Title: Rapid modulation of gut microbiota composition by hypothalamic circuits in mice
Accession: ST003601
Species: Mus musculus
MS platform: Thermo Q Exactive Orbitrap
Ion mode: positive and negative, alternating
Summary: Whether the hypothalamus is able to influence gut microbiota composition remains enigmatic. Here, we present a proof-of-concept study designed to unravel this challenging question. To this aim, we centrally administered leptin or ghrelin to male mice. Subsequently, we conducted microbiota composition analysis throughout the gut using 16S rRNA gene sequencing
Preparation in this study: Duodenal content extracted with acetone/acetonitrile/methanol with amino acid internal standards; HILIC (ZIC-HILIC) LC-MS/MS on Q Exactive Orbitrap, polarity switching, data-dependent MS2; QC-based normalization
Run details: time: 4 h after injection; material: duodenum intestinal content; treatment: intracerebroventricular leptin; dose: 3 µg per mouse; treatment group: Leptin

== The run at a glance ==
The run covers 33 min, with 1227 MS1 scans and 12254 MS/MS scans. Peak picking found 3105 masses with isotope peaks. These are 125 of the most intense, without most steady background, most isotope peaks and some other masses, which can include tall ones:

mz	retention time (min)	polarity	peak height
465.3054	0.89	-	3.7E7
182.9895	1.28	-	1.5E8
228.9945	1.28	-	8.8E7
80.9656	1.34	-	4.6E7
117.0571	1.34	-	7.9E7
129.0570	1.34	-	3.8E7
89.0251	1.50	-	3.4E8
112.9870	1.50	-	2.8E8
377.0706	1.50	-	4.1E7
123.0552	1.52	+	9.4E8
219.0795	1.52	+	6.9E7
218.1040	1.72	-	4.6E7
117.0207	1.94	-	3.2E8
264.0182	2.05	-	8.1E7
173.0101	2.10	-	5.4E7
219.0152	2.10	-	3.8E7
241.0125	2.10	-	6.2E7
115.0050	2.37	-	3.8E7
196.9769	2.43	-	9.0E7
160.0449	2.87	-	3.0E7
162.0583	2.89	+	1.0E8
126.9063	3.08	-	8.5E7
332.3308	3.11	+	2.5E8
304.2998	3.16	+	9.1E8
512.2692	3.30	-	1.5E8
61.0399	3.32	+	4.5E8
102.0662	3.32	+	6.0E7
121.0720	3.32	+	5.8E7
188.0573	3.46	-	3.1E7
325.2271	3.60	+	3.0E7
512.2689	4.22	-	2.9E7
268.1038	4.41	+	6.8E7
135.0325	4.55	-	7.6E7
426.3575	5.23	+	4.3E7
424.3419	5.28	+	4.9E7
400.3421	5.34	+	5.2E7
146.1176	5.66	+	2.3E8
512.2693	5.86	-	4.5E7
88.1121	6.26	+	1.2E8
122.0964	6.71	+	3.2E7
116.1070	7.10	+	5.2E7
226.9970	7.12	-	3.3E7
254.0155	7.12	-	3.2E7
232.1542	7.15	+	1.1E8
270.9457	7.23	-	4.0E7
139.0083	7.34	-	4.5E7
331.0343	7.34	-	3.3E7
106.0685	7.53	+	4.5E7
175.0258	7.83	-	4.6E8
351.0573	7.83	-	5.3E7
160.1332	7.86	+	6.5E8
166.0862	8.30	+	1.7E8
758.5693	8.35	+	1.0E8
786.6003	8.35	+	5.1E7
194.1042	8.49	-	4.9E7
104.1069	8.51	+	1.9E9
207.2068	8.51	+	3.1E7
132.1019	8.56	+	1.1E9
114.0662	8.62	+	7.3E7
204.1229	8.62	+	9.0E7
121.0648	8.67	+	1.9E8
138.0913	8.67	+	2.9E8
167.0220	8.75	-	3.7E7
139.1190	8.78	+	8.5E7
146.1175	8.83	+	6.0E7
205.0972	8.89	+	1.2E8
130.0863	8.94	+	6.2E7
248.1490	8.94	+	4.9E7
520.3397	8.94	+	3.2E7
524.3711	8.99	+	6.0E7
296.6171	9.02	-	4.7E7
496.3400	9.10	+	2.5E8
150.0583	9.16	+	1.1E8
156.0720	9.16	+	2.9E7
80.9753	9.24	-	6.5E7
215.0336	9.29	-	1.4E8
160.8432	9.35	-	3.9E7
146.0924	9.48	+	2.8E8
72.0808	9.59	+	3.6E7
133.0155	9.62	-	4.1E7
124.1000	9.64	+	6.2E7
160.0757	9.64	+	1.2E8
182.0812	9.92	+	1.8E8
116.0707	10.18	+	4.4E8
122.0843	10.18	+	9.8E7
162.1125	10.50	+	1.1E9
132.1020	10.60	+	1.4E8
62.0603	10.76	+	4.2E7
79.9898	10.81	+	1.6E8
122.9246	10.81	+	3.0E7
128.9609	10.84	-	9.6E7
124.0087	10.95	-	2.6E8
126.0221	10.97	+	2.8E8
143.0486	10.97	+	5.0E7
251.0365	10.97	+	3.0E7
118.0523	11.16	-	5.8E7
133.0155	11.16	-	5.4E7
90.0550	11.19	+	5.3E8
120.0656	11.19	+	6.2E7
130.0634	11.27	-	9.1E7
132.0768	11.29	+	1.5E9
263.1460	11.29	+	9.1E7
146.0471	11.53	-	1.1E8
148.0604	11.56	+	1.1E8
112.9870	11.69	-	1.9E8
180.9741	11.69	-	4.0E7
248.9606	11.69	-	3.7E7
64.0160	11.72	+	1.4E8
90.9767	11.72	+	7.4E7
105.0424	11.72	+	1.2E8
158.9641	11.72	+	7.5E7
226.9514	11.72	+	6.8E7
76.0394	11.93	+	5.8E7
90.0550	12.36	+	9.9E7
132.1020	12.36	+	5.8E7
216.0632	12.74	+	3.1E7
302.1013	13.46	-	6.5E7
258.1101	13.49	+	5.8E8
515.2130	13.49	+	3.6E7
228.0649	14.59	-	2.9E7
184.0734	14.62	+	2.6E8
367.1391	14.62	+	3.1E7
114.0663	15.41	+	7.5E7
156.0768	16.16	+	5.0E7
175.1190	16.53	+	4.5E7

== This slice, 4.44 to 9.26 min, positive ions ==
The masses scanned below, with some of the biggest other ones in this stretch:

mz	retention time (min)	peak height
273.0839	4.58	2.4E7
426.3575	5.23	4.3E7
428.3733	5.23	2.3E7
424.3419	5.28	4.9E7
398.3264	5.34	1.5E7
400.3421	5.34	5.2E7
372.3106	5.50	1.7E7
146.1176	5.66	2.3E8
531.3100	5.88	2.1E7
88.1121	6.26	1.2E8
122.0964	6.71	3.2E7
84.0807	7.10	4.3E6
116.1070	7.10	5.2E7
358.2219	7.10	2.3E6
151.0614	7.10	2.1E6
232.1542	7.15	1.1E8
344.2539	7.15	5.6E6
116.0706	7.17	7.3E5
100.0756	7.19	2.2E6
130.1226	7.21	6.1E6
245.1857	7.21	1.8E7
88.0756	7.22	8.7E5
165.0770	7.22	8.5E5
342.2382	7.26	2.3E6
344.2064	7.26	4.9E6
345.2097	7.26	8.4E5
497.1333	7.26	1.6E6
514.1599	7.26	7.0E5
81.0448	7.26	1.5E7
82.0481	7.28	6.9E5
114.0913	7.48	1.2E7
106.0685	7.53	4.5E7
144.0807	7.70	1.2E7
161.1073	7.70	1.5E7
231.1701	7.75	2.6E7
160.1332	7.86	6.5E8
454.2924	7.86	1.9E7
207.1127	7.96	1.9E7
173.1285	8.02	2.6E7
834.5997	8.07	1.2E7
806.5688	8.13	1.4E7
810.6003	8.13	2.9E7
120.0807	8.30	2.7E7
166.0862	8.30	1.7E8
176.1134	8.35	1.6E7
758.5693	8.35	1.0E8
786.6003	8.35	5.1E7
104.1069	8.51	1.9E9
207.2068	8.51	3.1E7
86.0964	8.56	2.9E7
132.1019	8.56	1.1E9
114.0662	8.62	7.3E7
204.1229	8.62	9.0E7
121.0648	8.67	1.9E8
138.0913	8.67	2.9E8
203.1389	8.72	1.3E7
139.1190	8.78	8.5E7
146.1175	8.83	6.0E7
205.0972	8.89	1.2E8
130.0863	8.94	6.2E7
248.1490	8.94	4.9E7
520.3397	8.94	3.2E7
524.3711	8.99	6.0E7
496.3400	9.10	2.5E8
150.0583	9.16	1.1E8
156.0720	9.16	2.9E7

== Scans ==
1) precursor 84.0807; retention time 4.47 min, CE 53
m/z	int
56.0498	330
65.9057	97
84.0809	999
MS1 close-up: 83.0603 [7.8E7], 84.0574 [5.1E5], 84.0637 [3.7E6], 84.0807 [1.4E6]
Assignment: Composition C5H10N+; not identified further. A better scan would help confirm this. The spectrum may be mixed.
Possible structures for C5H9N [M+H]+ (probability): 11% Pentanenitrile, CCCCC#N; 4% 2-Methylbutyronitrile, CCC(C)C#N; 85% something else
Annotated peaks: 56.0498 C3H6N+; 84.0809 C5H10N+ precursor

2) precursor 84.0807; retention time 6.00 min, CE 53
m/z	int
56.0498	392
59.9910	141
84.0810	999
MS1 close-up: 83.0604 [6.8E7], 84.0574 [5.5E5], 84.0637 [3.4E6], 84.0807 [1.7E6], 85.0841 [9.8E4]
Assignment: Composition C5H10N+; not identified further. A better scan would help confirm this. The spectrum may be mixed.
Possible structures for C5H11NO [M+H-H2O]+ (probability): 18% Isovaleramide, CC(C)CC(N)=O; 4% N-Butylformamide, CCCCNC=O; 78% something else
Annotated peaks: 56.0498 C3H6N+; 84.0810 C5H10N+ precursor

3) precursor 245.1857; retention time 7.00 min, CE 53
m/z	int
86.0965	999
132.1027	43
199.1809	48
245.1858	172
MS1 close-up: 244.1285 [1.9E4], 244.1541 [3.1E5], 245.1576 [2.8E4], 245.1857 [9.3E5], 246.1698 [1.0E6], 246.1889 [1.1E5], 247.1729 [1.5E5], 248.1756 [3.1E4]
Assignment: Likely formula C12H24N2O3 ([M+H]+, ion C12H25N2O3+).
Possible structures for C12H24N2O3 [M+H]+ (probability): 6% Isoleucylisoleucine, CCC(C)C(N)C(=O)NC(C(=O)O)C(C)CC; 5% Leucylleucine, CC(C)CC(N)C(=O)NC(CC(C)C)C(=O)O; 5% H-Leu-Ile-OH, CCC(C)C(NC(=O)C(N)CC(C)C)C(=O)O; 4% H-Ile-Leu-OH, CCC(C)C(N)C(=O)NC(CC(C)C)C(=O)O; 80% something else
Annotated peaks: 86.0965 C5H12N+; 132.1027 C6H14NO2+; 199.1809 C11H23N2O+; 245.1858 C12H25N2O3+ precursor

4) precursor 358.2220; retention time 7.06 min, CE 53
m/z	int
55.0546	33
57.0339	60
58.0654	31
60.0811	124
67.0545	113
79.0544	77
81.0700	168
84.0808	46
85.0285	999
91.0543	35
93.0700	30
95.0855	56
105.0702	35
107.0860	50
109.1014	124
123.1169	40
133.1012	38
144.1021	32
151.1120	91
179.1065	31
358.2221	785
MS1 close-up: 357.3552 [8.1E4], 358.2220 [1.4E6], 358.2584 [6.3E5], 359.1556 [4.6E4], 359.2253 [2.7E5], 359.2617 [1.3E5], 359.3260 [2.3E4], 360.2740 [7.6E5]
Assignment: acylcarnitine; CAR 11:2;O2; C18H31NO6; [M+H]+. The places of the oxygens and of any double bond are not determined.
Annotated peaks: 57.0339 C3H5O+; 60.0811 C3H10N+; 67.0545 C5H7+; 79.0544 C6H7+; 81.0700 C6H9+; 84.0808 C5H10N+; 85.0285 C4H5O2+; 95.0855 C7H11+; 107.0860 C8H11+; 109.1014 C8H13+; 151.1120 C10H15O+; 358.2221 C18H32NO6+ precursor

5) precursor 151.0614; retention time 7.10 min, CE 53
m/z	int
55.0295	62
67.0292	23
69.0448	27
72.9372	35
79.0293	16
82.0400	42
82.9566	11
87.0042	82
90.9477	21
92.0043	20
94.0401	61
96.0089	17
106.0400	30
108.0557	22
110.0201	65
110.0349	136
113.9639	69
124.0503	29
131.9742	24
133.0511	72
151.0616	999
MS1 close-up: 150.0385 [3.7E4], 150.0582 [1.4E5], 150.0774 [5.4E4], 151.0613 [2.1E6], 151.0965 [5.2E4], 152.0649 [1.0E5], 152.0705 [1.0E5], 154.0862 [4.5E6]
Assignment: Composition C6H7N4O+; not identified further.
Annotated peaks: 55.0295 C2H3N2+; 67.0292 C3H3N2+; 69.0448 C3H5N2+; 79.0293 C4H3N2+; 82.0400 C3H4N3+; 94.0401 C4H4N3+; 106.0400 C5H4N3+; 108.0557 C5H6N3+; 110.0349 C4H4N3O+; 124.0503 C5H6N3O+; 133.0511 C6H5N4+; 151.0616 C6H7N4O+ precursor

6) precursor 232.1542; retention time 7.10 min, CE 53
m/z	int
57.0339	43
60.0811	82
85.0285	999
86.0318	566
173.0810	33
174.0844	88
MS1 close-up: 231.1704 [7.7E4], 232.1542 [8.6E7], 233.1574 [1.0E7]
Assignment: C11H21NO4, seen as [M+H]+: CAR 4:0.
Annotated peaks: 57.0339 C3H5O+; 60.0811 C3H10N+; 85.0285 C4H5O2+

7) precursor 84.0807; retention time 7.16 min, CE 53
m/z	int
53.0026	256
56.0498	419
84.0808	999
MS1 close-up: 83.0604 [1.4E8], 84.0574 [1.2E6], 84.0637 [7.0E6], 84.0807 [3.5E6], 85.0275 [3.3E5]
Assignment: Composition C5H10N+; not identified further.
Possible structures for C5H11NO [M+H-H2O]+ (probability): 20% Isovaleramide, CC(C)CC(N)=O; 5% N-Butylformamide, CCCCNC=O; 75% something else
Annotated peaks: 56.0498 C3H6N+; 84.0808 C5H10N+ precursor

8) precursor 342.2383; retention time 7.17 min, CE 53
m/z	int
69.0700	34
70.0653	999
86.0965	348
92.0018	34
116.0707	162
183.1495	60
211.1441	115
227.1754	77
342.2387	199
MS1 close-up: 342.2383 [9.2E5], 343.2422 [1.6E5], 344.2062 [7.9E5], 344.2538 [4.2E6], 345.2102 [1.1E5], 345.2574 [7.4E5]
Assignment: Tentatively diprotin A, CCC(C)C(N)C(=O)N1CCCC1C(=O)NC(C(=O)O)C(C)CC or a related isomer (C17H31N3O4, [M+H]+).
Annotated peaks: 70.0653 C4H8N+; 86.0965 C5H12N+; 116.0707 C5H10NO2+; 183.1495 C10H19N2O+; 211.1441 C11H19N2O2+; 227.1754 C12H23N2O2+; 342.2387 C17H32N3O4+ precursor

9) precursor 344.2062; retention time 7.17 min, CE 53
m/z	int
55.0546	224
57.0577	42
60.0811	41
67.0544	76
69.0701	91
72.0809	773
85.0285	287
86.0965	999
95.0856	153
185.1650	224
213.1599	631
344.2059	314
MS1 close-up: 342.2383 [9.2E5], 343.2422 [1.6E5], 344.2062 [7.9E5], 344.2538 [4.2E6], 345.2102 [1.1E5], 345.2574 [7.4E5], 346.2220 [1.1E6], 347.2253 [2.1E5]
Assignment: Tentatively the lipid CAR 10:2;O2 (C17H29NO6, [M+H]+). The spectrum may be mixed.
Annotated peaks: 55.0546 C4H7+; 60.0811 C3H10N+; 67.0544 C5H7+; 69.0701 C5H9+; 72.0809 C4H10N+; 85.0285 C4H5O2+; 86.0965 C5H12N+; 95.0856 C7H11+; 344.2059 C17H30NO6+ precursor

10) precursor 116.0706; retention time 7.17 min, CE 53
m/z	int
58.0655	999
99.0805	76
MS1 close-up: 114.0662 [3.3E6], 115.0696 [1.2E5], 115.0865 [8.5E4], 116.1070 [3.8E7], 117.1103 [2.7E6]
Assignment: Likely formula C5H9NO2 ([M+H]+, ion C5H10NO2+).
Annotated peaks: 58.0655 C3H8N+

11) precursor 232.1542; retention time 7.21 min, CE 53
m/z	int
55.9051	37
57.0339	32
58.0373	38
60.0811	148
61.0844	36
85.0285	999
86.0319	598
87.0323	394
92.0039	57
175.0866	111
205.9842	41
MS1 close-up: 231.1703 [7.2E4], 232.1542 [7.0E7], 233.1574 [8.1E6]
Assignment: Composition C11H22NO4+; not identified further.
Annotated peaks: 60.0811 C3H10N+; 85.0285 C4H5O2+

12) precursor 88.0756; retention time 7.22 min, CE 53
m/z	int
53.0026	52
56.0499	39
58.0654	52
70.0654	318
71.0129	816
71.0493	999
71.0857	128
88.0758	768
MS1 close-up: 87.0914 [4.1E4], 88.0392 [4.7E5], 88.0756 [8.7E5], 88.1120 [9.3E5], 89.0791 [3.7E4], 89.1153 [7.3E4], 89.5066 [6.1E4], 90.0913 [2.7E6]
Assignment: Likely formula C4H9NO ([M+H]+, ion C4H10NO+). The spectrum may be mixed.
Annotated peaks: 58.0654 C3H8N+; 70.0654 C4H8N+; 71.0493 C4H7O+; 88.0758 C4H10NO+ precursor

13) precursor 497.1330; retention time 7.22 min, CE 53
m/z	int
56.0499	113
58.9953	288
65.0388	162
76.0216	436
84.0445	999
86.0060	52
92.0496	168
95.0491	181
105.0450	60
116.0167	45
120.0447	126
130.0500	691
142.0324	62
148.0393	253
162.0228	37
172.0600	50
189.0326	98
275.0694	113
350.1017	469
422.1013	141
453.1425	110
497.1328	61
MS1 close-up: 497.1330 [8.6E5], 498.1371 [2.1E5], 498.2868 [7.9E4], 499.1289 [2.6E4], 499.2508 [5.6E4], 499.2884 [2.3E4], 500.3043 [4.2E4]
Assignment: Likely formula C20H24N4O9S ([M+H]+, ion C20H25N4O9S+).
Annotated peaks: 56.0499 C3H6N+; 58.9953 C2H3S+; 65.0388 C5H5+; 76.0216 C2H6NS+; 84.0445 C4H6NO+; 86.0060 C3H4NS+; 92.0496 C6H6N+; 95.0491 C6H7O+; 105.0450 C6H5N2+; 116.0167 C4H6NOS+; 120.0447 C7H6NO+; 130.0500 C5H8NO3+; 142.0324 C6H8NOS+; 148.0393 C8H6NO2+; 172.0600 C7H10NO4+; 189.0326 C6H9N2O3S+; 275.0694 C10H15N2O5S+; 350.1017 C12H20N3O7S+; 422.1013 C18H20N3O7S+; 497.1328 C20H25N4O9S+ precursor

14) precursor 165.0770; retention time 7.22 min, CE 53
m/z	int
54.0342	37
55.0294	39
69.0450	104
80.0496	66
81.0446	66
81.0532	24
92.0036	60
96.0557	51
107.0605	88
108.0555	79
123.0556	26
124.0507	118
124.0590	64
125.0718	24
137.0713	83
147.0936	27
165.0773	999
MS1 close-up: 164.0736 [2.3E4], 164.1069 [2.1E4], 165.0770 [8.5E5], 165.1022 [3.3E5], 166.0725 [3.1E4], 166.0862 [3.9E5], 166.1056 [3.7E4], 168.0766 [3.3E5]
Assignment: Composition C7H9N4O+; not identified further.
Annotated peaks: 54.0342 C3H4N+; 55.0294 C2H3N2+; 69.0450 C3H5N2+; 80.0496 C5H6N+; 81.0446 C4H5N2+; 96.0557 C4H6N3+; 107.0605 C6H7N2+; 108.0555 C5H6N3+; 123.0556 C6H7N2O+; 124.0507 C5H6N3O+; 125.0718 C6H9N2O+; 165.0773 C7H9N4O+ precursor

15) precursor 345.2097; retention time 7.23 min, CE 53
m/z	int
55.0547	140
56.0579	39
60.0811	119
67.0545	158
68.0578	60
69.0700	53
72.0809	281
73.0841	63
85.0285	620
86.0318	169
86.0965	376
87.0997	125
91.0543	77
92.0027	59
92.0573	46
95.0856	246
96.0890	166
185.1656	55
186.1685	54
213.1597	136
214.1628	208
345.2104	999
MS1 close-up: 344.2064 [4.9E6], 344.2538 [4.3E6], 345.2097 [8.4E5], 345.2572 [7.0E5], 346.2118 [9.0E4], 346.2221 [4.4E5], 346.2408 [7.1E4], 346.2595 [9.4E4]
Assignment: Likely the lipid CAR 10:2;O2 (C17H29NO6, [M+H]+). The selected precursor is its M+1 isotope peak.

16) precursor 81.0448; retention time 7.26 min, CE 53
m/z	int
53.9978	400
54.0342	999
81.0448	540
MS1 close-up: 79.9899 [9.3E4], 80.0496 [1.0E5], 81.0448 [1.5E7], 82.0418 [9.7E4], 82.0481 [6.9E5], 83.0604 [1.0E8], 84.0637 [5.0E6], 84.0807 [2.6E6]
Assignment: Likely formula C4H4N2 ([M+H]+, ion C4H5N2+).
Annotated peaks: 54.0342 C3H4N+; 81.0448 C4H5N2+ precursor

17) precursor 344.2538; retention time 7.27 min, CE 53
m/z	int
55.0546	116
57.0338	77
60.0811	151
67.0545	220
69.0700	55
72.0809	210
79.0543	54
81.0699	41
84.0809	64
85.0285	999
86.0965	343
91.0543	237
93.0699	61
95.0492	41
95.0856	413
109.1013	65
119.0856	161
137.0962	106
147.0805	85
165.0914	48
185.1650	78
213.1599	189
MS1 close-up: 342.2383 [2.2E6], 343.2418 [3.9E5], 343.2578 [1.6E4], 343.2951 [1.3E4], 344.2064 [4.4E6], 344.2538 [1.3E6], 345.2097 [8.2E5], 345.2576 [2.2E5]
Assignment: Likely formula C17H33N3O4 ([M+H]+, ion C17H34N3O4+). A better scan would help confirm this. The spectrum may be mixed.
Annotated peaks: 55.0546 C4H7+; 57.0338 C3H5O+; 60.0811 C3H10N+; 67.0545 C5H7+; 69.0700 C5H9+; 72.0809 C4H10N+; 79.0543 C6H7+; 81.0699 C6H9+; 84.0809 C5H10N+; 85.0285 C4H5O2+; 86.0965 C5H12N+; 91.0543 C7H7+; 93.0699 C7H9+; 95.0492 C6H7O+; 95.0856 C7H11+; 109.1013 C8H13+; 119.0856 C9H11+; 137.0962 C9H13O+; 147.0805 C10H11O+; 165.0914 C10H13O2+; 185.1650 C10H21N2O+; 213.1599 C11H21N2O2+

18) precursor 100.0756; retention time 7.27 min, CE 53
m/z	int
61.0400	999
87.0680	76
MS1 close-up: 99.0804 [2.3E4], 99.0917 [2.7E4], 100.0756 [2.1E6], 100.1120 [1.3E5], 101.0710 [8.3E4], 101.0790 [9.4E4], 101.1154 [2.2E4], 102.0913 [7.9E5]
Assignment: Best ion formula, uncertain: C5H10NO+. Much of the strong signal is not assigned to this ion.

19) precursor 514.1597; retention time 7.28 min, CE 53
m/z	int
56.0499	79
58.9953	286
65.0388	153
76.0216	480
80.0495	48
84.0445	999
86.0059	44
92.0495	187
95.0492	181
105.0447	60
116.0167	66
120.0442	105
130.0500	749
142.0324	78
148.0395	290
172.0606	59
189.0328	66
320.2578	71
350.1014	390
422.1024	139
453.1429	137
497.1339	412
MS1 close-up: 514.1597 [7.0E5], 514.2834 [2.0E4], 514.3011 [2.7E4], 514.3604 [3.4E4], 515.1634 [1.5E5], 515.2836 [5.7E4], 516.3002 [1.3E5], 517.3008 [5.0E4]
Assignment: Appears at about the same time as scan 13, and together they fit one molecule, C20H24N4O9S, as [M+H]+ there and [M+NH4]+ here. That would make the ion C20H28N5O9S+.
Annotated peaks: 56.0499 C3H6N+; 58.9953 C2H3S+; 65.0388 C5H5+; 76.0216 C2H6NS+; 80.0495 C5H6N+; 84.0445 C4H6NO+; 86.0059 C3H4NS+; 92.0495 C6H6N+; 95.0492 C6H7O+; 105.0447 C6H5N2+; 116.0167 C4H6NOS+; 120.0442 C7H6NO+; 130.0500 C5H8NO3+; 142.0324 C6H8NOS+; 148.0395 C8H6NO2+; 172.0606 C7H10NO4+; 422.1024 C18H20N3O7S+; 497.1339 C20H25N4O9S+

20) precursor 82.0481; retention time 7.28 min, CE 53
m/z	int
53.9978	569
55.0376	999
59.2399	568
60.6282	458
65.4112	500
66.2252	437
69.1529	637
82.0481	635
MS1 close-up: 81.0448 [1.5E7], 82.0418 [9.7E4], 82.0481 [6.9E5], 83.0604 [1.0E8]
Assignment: Composition C4H5N2+; not identified further. The selected precursor is its M+1 isotope peak.

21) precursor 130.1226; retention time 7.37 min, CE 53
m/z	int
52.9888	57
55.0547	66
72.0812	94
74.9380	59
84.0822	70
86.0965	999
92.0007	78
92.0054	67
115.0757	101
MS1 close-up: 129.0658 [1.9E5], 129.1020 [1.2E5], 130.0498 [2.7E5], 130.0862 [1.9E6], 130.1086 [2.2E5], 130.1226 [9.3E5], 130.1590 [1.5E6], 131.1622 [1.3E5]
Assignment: Composition C7H16NO+; not identified further.
Annotated peaks: 55.0547 C4H7+; 72.0812 C4H10N+; 86.0965 C5H12N+

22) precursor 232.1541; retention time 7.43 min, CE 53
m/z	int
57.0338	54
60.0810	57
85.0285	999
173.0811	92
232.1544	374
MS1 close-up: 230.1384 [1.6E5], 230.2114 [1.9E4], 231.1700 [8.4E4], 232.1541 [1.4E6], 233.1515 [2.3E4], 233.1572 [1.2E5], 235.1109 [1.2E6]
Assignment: CAR 4:0, C11H22NO4, [M]+ (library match).
Annotated peaks: 57.0338 C3H5O+; 60.0810 C3H10N+; 85.0285 C4H5O2+; 173.0811 C8H13O4+; 232.1544 C11H22NO4+ precursor

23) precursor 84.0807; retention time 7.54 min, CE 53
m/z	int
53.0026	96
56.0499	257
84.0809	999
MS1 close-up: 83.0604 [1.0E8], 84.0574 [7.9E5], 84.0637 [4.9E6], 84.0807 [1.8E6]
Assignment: Composition C5H10N+; not identified further.
Possible structures for C5H11NO [M+H-H2O]+ (probability): 20% Isovaleramide, CC(C)CC(N)=O; 5% N-Butylformamide, CCCCNC=O; 75% something else
Annotated peaks: 56.0499 C3H6N+; 84.0809 C5H10N+ precursor

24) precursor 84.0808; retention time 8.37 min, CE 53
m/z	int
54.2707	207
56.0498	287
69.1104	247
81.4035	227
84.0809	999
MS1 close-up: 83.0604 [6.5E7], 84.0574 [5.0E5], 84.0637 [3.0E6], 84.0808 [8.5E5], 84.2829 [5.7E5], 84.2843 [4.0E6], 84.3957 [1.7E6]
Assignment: Composition C5H10N+; not identified further. A better scan would help confirm this. The spectrum may be mixed.

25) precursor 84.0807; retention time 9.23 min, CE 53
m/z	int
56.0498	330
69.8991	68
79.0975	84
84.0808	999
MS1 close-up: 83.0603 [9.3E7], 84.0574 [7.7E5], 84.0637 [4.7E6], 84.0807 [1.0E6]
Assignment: Likely formula C5H9N ([M+H]+, ion C5H10N+). The spectrum may be mixed.
Possible structures for C5H9N [M+H]+ (probability): 33% Pentanenitrile, CCCCC#N; 4% 2-Methylbutyronitrile, CCC(C)C#N; 63% something else
Annotated peaks: 56.0498 C3H6N+; 84.0808 C5H10N+ precursor

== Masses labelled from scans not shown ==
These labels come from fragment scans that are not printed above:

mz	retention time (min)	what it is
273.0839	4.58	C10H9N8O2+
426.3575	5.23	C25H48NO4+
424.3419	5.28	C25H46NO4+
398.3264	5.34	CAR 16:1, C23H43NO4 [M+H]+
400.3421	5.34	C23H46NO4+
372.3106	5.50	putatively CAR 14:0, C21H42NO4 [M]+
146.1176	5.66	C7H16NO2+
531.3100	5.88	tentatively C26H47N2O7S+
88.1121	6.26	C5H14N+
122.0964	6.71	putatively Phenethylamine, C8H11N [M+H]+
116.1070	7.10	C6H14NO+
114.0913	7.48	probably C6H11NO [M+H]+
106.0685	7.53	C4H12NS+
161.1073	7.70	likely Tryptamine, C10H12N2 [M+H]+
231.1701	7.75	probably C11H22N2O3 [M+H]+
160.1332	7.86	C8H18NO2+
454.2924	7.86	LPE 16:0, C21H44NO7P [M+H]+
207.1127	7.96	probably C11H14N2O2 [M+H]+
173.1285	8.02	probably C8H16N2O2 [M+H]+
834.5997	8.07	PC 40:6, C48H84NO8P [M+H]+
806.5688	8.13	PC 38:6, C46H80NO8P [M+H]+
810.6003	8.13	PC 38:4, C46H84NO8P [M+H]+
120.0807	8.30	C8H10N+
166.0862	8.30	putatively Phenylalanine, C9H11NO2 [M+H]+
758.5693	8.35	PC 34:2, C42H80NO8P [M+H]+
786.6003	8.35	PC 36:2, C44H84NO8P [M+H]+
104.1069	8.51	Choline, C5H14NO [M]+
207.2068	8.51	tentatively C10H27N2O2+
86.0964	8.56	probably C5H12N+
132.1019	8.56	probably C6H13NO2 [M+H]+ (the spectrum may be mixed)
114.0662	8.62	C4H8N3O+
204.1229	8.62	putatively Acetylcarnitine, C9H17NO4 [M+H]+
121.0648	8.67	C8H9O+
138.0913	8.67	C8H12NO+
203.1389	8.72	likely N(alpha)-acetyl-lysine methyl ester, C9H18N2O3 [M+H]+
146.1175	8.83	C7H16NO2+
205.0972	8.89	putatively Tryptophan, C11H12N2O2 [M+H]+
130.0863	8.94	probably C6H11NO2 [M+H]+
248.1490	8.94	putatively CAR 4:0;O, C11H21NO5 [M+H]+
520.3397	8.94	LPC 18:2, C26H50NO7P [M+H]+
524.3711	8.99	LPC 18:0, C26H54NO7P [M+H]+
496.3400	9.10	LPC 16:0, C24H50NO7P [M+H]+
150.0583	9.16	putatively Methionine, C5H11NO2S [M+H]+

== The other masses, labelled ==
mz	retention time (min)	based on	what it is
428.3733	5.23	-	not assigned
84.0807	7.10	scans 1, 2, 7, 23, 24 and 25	probably C5H9N [M+H]+ (the spectrum may be mixed)
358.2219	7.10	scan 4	CAR 11:2;O2, C18H31NO6 [M+H]+
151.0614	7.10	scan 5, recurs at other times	C6H7N4O+ (perhaps background, or a peak's tail)
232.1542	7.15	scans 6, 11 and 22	putatively CAR 4:0, C11H21NO4 [M+H]+
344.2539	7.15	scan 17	probably C17H33N3O4 [M+H]+ (the spectrum may be mixed)
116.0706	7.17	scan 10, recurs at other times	probably C5H9NO2 [M+H]+ (perhaps background, or a peak's tail)
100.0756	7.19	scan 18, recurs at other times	tentatively C5H10NO+ (the spectrum may be mixed) (perhaps background, or a peak's tail)
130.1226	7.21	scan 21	C7H16NO+
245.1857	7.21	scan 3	probably C12H24N2O3 [M+H]+
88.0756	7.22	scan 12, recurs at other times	probably C4H9NO [M+H]+ (the spectrum may be mixed) (perhaps background, or a peak's tail)
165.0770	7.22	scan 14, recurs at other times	C7H9N4O+ (perhaps background, or a peak's tail)
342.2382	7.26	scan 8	tentatively diprotin A or an isomer, C17H31N3O4 [M+H]+
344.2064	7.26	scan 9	tentatively CAR 10:2;O2, C17H29NO6 [M+H]+ (the spectrum may be mixed)
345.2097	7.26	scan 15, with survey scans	probably an isotope peak of 344.2064
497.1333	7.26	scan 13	probably C20H24N4O9S [M+H]+
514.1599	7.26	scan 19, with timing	probably [M+NH4]+ of the molecule that gives 497.1333 (C20H24N4O9S)
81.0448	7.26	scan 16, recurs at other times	probably C4H4N2 [M+H]+ (perhaps background, or a peak's tail)
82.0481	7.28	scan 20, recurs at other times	perhaps an isotope peak of C4H5N2+ (perhaps background, or a peak's tail)
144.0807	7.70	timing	probably [M+H-NH3]+ of the molecule that gives 161.1073 (likely Tryptamine)
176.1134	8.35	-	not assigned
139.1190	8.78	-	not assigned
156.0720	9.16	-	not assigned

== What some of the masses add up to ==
- At 7.26 min, 2 masses probably come from one molecule, C20H24N4O9S: 497.1333 [M+H]+ and 514.1599 [M+NH4]+.
- At 7.70 min, 2 masses probably come from one molecule, likely Tryptamine (C10H12N2): 161.1073 [M+H]+ and 144.0807 [M+H-NH3]+.